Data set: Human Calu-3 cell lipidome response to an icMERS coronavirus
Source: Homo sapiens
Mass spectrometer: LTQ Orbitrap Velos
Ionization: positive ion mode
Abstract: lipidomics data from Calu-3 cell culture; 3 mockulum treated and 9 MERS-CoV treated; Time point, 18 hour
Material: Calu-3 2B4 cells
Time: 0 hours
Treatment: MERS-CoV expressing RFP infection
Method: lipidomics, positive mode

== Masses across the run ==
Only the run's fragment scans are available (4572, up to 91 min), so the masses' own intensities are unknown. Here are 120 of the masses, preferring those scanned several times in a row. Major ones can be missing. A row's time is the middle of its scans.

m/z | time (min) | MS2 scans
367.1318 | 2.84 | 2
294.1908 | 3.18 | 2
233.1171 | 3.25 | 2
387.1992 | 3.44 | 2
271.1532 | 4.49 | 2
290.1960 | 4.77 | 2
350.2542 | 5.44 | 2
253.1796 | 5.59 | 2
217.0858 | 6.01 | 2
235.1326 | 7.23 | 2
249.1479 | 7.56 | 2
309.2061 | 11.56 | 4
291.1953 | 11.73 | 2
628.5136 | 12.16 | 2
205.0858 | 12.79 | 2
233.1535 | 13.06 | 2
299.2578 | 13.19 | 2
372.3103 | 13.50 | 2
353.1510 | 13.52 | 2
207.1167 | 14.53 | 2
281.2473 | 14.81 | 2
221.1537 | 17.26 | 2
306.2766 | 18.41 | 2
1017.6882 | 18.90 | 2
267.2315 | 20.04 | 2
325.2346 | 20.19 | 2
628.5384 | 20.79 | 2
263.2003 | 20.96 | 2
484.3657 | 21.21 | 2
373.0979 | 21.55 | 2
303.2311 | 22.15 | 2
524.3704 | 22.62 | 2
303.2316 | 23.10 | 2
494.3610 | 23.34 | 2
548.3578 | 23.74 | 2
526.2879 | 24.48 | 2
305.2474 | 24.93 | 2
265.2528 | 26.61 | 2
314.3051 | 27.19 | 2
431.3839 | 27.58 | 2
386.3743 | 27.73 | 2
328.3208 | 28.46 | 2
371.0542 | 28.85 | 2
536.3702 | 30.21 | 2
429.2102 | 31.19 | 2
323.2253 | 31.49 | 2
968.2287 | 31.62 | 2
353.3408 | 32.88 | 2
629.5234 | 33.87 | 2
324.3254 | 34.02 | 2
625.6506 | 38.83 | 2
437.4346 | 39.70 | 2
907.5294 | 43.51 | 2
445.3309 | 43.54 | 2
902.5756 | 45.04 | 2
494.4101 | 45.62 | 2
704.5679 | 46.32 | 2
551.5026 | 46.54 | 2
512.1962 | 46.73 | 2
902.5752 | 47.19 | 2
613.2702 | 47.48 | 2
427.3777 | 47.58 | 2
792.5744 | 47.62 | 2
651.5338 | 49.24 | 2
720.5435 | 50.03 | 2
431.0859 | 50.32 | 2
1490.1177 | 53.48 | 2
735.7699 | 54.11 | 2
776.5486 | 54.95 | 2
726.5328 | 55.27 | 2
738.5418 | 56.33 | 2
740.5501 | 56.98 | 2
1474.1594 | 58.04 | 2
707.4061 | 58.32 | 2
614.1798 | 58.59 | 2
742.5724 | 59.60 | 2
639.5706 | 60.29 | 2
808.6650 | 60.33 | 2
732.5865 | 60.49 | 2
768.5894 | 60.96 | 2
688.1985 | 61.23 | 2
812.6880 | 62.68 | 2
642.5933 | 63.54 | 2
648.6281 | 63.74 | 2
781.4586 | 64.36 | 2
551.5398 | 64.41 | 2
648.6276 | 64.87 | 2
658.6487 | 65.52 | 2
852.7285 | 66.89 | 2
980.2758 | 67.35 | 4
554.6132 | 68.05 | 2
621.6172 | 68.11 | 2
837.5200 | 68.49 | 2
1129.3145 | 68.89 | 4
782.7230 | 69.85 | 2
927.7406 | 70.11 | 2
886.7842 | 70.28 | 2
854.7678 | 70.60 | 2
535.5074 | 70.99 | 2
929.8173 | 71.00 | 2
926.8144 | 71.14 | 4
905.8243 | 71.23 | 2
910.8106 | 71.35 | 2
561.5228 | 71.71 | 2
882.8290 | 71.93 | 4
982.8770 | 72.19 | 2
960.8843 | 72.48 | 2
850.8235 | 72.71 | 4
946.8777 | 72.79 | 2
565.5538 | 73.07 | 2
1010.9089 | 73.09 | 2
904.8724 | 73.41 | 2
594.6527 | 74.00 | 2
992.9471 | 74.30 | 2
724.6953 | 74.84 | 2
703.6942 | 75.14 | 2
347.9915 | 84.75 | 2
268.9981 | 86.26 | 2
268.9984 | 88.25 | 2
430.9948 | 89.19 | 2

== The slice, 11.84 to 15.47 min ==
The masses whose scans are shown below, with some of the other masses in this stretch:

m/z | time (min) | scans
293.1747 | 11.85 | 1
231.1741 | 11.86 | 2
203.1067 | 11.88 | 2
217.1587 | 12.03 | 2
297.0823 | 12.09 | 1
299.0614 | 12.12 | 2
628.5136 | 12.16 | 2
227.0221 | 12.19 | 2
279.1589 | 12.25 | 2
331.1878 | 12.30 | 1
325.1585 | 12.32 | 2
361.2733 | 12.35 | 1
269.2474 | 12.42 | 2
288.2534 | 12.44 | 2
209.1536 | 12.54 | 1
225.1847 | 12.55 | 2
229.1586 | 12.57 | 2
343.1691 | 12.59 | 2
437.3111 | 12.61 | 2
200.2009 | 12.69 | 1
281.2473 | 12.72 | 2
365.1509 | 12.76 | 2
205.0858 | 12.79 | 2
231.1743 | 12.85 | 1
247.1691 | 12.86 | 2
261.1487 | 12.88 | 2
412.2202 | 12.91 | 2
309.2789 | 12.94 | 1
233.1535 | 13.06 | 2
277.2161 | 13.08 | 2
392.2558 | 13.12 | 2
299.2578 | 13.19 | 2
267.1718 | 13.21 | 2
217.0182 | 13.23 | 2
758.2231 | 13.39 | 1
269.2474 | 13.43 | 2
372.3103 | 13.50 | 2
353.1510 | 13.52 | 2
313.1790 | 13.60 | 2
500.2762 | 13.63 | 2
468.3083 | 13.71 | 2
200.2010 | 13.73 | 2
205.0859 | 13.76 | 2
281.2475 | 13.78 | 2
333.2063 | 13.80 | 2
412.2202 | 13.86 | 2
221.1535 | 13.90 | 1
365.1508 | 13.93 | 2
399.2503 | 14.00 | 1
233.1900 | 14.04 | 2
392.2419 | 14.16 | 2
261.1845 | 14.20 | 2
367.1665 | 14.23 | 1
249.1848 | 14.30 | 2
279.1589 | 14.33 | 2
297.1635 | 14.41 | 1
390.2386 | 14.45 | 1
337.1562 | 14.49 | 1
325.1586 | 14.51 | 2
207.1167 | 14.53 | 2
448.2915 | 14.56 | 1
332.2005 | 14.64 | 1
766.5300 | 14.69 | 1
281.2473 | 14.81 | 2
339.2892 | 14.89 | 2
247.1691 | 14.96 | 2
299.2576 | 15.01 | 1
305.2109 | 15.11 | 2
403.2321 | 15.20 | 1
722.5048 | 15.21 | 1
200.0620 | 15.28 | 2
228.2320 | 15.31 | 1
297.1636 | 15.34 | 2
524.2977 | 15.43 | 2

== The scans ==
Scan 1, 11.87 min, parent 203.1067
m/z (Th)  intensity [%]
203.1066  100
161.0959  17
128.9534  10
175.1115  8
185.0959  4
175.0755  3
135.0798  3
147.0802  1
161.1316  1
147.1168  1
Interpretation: Composition C13H15O2+; not identified further. (p = 0.97).
Peaks:
  135.0798 C9H11O+ (C4H4O lost)
  147.0802 C10H11O+ (C3H4O lost)
  147.1168 C11H15+ (C2O2 lost)
  161.0959 C11H13O+ (C2H2O lost)
  175.0755 C11H11O2+ (C2H4 lost)
  175.1115 C12H15O+ (CO lost)
  185.0959 C13H13O+ (H2O lost)
  203.1066 precursor

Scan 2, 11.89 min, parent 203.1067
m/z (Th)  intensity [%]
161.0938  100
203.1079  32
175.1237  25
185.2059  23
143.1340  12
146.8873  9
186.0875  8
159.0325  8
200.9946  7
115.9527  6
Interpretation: Composition C13H15O2+; not identified further. A better scan would help confirm this. Much of the strong signal is not assigned to this ion.

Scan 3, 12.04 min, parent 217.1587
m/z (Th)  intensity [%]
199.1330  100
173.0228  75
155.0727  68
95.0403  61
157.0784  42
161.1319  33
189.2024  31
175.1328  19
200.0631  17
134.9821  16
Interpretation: Composition C15H21O+; not identified further. A better scan would help confirm this. Much of the strong signal is not assigned to this ion.

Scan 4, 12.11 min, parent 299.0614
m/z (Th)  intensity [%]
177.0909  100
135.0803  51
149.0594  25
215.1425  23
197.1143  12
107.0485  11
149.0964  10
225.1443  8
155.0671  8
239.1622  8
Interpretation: Formula candidates: C13H16ClN2O2S+ 0.34.

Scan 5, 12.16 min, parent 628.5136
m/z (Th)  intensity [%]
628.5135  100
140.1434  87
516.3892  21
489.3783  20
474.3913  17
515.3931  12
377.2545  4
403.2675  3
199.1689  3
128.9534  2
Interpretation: Formula candidates: C36H70NO7+ 0.85. Assuming C36H70NO7+: fragments: 516.3892 C28H54NO7+, 515.3931 C29H55O7+, 489.3783 C27H53O7+, 377.2545 C19H37O7+, 140.1434 C9H18N+.

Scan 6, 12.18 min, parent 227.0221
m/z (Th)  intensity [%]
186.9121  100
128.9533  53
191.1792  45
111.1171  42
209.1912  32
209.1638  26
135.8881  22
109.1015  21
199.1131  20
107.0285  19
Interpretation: No confident match or formula.

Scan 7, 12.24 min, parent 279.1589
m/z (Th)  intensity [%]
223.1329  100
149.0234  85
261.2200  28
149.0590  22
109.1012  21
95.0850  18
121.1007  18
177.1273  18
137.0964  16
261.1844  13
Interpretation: Ion C16H23O4+, likely [M+H]+ of C16H22O4; structure open. (p = 0.98). Class: Benzene and substituted derivatives.
Peaks:
  95.0850 C7H11+ (C9H12O4 lost)
  109.1012 C8H13+ (C8H10O4 lost)
  121.1007 C9H13+ (C7H10O4 lost)
  137.0964 C9H13O+ (C7H10O3 lost)
  149.0234 C8H5O3+ (C8H18O lost)
  149.0590 C9H9O2+ (C7H14O2 lost)
  177.1273 C12H17O+ (C4H6O3 lost)
  223.1329 C13H19O3+ (C3H4O lost)

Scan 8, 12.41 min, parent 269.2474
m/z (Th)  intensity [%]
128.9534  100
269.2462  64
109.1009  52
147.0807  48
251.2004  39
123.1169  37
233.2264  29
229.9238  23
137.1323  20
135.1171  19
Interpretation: Ion C17H33O2+, likely [M+H]+ of C17H32O2; structure open.

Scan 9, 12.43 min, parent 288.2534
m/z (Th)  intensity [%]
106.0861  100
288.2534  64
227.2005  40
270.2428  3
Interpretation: [M+H]+ of C16H33NO3; probably Lauryl diethanolamide, CCCCCCCCCCCC(=O)N(CCO)CCO or a near isomer. (p = 0.83). Class: Fatty Acyls.
Structure candidates for C16H33NO3 [M+H]+, most likely first:
  Lauryl diethanolamide, CCCCCCCCCCCC(=O)N(CCO)CCO 43%
  not listed 57%
Peaks:
  106.0861 C4H12NO2+ (C12H22O lost)
  227.2005 C14H27O2+ (C2H7NO lost)
  288.2534 precursor

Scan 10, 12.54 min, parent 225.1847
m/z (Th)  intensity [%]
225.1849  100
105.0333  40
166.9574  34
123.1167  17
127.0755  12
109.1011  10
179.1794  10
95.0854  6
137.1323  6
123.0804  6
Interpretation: Ion C14H25O2+, likely [M+H]+ of C14H24O2; structure open.

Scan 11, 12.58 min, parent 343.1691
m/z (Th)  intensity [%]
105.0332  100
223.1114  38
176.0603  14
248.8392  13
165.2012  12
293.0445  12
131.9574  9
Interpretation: Formula candidates: C24H23O2+ 0.55. Assuming C24H23O2+: fragment formulas: 223.1114 C16H15O+, 105.0332 C7H5O+.

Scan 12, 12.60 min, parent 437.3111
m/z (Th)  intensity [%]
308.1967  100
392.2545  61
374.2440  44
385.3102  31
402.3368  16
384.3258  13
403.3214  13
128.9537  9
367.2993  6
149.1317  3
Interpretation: Formula candidates: C23H41N4O4+ 0.17. Mass differences fit C2H7N to 392.2545.

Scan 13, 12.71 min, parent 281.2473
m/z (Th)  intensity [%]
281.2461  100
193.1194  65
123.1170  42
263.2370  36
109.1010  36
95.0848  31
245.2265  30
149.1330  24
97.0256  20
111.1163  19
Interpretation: Composition C18H33O2+; not identified further. (p = 1.00).
Peaks:
  95.0848 C7H11+ (C11H22O2 lost)
  109.1010 C8H13+ (C10H20O2 lost)
  111.1163 C8H15+ (C10H18O2 lost)
  123.1170 C9H15+ (C9H18O2 lost)
  149.1330 C11H17+ (C7H16O2 lost)
  245.2265 C18H29+ (2 H2O lost)
  263.2370 C18H31O+ (H2O lost)
  281.2461 precursor

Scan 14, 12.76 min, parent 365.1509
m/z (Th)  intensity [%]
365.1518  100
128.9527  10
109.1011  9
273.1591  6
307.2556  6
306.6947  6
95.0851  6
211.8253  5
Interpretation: Ion formula probably C24H22NaO2+. This ion alone may not settle the call.

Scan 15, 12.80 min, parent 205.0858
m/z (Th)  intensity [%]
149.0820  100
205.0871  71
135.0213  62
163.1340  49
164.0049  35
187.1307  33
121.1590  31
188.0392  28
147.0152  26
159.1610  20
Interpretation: Ion formula probably C12H13O3+. Possibly formed in the source. Much of the strong signal is not assigned to this ion.

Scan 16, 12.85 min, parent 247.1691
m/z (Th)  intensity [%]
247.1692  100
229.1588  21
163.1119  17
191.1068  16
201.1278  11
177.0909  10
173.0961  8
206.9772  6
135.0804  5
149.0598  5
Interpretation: Composition C16H23O2+; not identified further. (p = 1.00).
Peaks:
  135.0804 C9H11O+ (C7H12O lost)
  149.0598 C9H9O2+ (C7H14 lost)
  163.1119 C11H15O+ (C5H8O lost)
  173.0961 C12H13O+ (C4H10O lost)
  177.0909 C11H13O2+ (C5H10 lost)
  191.1068 C12H15O2+ (C4H8 lost)
  201.1278 C14H17O+ (C2H6O lost)
  229.1588 C16H21O+ (H2O lost)
  247.1692 precursor

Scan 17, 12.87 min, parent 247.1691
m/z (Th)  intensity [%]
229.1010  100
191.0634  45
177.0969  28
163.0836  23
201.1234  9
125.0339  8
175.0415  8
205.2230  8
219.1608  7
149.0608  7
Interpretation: Composition C16H23O2+; not identified further. A better scan would help confirm this. Much of the strong signal is not assigned to this ion.

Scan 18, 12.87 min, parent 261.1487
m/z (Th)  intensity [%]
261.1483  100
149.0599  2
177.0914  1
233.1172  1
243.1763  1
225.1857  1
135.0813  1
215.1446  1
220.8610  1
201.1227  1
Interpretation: Ion formula probably C16H21O3+. (p = 0.75).
Peaks:
  135.0813 C9H11O+ (C7H10O2 lost)
  149.0599 C9H9O2+ (C7H12O lost)
  177.0914 C11H13O2+ (C5H8O lost)
  233.1172 C14H17O3+ (C2H4 lost)
  261.1483 precursor

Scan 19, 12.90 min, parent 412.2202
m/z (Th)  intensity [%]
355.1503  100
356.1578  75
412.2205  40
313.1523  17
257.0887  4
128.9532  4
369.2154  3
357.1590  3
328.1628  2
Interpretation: Formula candidates: C18H35KN3O5+ 0.10. Mass differences fit C4H8 to 356.1578.

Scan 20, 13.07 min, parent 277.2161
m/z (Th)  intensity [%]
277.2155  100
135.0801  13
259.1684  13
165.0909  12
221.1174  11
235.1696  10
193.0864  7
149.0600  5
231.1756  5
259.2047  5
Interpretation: Ion C18H29O2+, likely [M+H]+ of C18H28O2; structure open. (p = 0.80).
Peaks:
  135.0801 C9H11O+ (C9H18O lost)
  149.0600 C9H9O2+ (C9H20 lost)
  165.0909 C10H13O2+ (C8H16 lost)
  235.1696 C15H23O2+ (C3H6 lost)
  259.2047 C18H27O+ (H2O lost)
  277.2155 precursor

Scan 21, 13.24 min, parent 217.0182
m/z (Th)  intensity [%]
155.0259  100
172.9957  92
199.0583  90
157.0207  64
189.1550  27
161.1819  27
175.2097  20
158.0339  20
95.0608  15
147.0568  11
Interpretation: Unassigned.

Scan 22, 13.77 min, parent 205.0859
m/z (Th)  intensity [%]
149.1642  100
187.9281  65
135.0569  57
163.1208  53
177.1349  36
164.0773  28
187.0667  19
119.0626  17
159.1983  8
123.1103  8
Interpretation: Composition C12H13O3+; not identified further. A better scan would help confirm this. Much of the strong signal is not assigned to this ion.

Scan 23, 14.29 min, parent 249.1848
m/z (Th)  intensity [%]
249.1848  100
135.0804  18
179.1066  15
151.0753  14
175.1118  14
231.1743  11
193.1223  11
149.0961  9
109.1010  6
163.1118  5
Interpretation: Ion C16H25O2+, likely [M+H]+ of C16H24O2; structure open. (p = 0.98).
Peaks:
  109.1010 C8H13+ (C8H12O2 lost)
  135.0804 C9H11O+ (C7H14O lost)
  149.0961 C10H13O+ (C6H12O lost)
  151.0753 C9H11O2+ (C7H14 lost)
  163.1118 C11H15O+ (C5H10O lost)
  175.1118 C12H15O+ (C4H10O lost)
  179.1066 C11H15O2+ (C5H10 lost)
  193.1223 C12H17O2+ (C4H8 lost)
  231.1743 C16H23O+ (H2O lost)
  249.1848 precursor

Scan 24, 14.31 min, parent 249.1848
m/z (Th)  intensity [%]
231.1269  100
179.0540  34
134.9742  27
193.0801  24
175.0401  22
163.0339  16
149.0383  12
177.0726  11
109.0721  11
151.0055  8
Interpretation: Composition C16H25O2+; not identified further. A better scan would help confirm this. Much of the strong signal is not assigned to this ion.

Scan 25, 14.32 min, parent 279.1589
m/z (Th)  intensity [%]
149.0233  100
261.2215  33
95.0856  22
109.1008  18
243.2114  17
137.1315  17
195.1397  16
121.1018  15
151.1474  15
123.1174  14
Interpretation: Ion C16H23O4+, likely [M+H]+ of C16H22O4; structure open. (p = 0.92). Class: Benzene and substituted derivatives. A better scan would help confirm this.
Structure candidates for C16H22O4 [M+H]+, most likely first:
  Dibutyl phthalate, CCCCOC(=O)c1ccccc1C(=O)OCCCC 18%
  Diisobutyl phthalate, CC(C)COC(=O)c1ccccc1C(=O)OCC(C)C 10%
  MEHP, CCCCC(CC)COC(=O)c1ccccc1C(=O)O 5%
  Octyl hydrogen phthalate, CCCCCCCCOC(=O)c1ccccc1C(=O)O 4%
  not listed 63%
Peaks:
  95.0856 C7H11+ (C9H12O4 lost)
  109.1008 C8H13+ (C8H10O4 lost)
  121.1018 C9H13+ (C7H10O4 lost)
  123.1174 C9H15+ (C7H8O4 lost)
  137.1315 C10H17+ (C6H6O4 lost)
  149.0233 C8H5O3+ (C8H18O lost)
  151.1474 C11H19+ (C5H4O4 lost)

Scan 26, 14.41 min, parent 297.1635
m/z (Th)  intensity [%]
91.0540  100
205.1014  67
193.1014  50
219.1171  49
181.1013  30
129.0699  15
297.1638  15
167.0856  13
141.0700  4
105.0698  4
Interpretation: Composition C23H21+; not identified further. (p = 0.94).
Peaks:
  91.0540 C7H7+
  129.0699 C10H9+ (C13H12 lost)
  141.0700 C11H9+ (C12H12 lost)
  167.0856 C13H11+ (C10H10 lost)
  181.1013 C14H13+ (C9H8 lost)
  193.1014 C15H13+ (C8H8 lost)
  205.1014 C16H13+ (C7H8 lost)
  219.1171 C17H15+ (C6H6 lost)
  297.1638 precursor

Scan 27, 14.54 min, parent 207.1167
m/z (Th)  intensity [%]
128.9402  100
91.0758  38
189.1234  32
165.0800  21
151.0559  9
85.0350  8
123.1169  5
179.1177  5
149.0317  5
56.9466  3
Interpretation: By mass alone: 91.0758 C4H11O2+.

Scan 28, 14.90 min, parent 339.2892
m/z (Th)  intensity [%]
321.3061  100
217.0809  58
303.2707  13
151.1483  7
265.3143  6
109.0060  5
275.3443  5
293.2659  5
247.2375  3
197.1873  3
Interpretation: Composition C21H39O3+; not identified further. A better scan would help confirm this. Much of the strong signal is not assigned to this ion.

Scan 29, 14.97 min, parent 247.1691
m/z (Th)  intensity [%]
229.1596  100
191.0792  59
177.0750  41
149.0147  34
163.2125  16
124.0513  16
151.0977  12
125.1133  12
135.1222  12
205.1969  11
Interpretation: Ion formula probably C16H23O2+. Much of the strong signal is not assigned to this ion.

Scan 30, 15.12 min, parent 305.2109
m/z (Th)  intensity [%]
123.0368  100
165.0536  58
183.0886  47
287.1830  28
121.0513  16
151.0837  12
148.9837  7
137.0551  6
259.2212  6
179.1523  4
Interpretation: Composition C19H29O3+; not identified further. A better scan would help confirm this. Much of the strong signal is not assigned to this ion.

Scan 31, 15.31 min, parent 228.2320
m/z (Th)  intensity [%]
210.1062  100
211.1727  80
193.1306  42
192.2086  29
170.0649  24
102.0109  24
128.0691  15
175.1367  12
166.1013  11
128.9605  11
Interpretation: Composition C14H30NO+; not identified further. A better scan would help confirm this.

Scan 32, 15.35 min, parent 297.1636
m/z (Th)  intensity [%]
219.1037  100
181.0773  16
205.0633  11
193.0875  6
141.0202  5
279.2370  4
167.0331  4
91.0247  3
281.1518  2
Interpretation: Composition C23H21+; not identified further. A better scan would help confirm this. Much of the strong signal is not assigned to this ion.

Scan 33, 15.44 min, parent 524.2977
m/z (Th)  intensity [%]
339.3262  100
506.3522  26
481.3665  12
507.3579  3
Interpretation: Ion formula probably C24H47NO9P+. (p = 0.59).
Peaks:
  339.3262 C22H43O2+ (C2H4NO7P lost)

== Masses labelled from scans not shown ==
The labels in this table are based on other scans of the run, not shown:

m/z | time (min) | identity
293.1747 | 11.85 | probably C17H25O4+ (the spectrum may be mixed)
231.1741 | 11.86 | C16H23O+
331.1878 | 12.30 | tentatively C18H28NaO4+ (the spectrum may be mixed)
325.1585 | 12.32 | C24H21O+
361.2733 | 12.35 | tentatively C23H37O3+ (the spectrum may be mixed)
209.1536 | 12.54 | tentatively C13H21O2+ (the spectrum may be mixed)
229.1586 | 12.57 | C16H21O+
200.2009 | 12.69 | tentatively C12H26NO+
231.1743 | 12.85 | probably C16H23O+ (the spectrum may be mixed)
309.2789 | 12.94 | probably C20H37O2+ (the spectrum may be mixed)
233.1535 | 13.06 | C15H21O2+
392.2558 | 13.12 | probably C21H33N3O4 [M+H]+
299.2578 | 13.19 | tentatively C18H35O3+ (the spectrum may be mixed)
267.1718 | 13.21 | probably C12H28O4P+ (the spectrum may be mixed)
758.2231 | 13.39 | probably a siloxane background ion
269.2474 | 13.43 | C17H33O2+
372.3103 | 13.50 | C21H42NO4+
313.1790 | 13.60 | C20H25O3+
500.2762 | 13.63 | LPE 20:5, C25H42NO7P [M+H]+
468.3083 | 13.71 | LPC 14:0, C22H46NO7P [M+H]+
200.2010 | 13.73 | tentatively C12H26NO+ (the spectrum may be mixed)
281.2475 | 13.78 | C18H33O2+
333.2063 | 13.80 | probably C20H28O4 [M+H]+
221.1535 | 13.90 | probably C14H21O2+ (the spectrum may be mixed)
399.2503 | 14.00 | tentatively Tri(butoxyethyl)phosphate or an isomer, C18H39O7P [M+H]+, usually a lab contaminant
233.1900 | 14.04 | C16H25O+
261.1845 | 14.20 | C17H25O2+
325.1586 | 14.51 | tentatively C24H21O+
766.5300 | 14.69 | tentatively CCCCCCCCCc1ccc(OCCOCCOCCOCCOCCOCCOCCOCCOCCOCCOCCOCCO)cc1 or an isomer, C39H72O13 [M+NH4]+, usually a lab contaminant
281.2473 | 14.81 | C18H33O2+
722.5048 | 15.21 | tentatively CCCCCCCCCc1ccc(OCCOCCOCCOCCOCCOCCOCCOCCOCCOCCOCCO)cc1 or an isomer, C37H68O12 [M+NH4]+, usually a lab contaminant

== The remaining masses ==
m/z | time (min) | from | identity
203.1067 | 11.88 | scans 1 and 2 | C13H15O2+
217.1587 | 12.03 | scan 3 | probably C15H21O+ (the spectrum may be mixed)
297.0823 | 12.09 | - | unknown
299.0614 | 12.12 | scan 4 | unknown
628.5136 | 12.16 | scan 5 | unknown
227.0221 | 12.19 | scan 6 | unknown
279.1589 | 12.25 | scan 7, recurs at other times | probably C16H22O4 [M+H]+ (perhaps background, or a peak's tail)
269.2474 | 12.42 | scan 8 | probably C17H32O2 [M+H]+
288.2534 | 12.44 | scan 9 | likely Lauryl diethanolamide or an isomer, C16H33NO3 [M+H]+, usually a lab contaminant
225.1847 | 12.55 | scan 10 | probably C14H24O2 [M+H]+
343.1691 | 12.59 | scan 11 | unknown
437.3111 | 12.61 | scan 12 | unknown
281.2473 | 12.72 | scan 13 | C18H33O2+
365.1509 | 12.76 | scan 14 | tentatively C24H22NaO2+
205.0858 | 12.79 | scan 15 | tentatively C12H13O3+ (the spectrum may be mixed)
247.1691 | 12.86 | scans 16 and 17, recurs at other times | C16H23O2+ (perhaps background, or a peak's tail)
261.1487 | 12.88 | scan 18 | tentatively C16H21O3+
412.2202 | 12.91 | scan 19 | unknown
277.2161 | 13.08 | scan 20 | probably C18H28O2 [M+H]+
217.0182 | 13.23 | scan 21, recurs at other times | unknown (perhaps background, or a peak's tail)
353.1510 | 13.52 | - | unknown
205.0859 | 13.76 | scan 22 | probably C12H13O3+ (the spectrum may be mixed)
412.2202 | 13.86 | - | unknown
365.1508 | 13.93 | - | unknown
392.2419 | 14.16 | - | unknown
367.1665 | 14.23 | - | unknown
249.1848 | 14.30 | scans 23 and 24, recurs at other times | probably C16H24O2 [M+H]+ (perhaps background, or a peak's tail)
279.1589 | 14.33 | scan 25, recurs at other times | probably C16H22O4 [M+H]+ (perhaps background, or a peak's tail)
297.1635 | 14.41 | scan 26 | C23H21+
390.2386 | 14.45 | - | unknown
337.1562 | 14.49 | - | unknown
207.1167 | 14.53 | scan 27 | unknown
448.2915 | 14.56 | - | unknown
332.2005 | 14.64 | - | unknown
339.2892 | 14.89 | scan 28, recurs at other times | probably C21H39O3+ (the spectrum may be mixed) (perhaps background, or a peak's tail)
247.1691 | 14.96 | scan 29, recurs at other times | tentatively C16H23O2+ (the spectrum may be mixed) (perhaps background, or a peak's tail)
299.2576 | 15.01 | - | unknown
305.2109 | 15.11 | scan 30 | probably C19H29O3+ (the spectrum may be mixed)
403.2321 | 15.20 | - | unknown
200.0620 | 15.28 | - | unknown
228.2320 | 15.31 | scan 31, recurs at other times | probably C14H30NO+ (perhaps background, or a peak's tail)
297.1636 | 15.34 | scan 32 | probably C23H21+ (the spectrum may be mixed)
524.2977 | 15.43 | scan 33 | tentatively C24H47NO9P+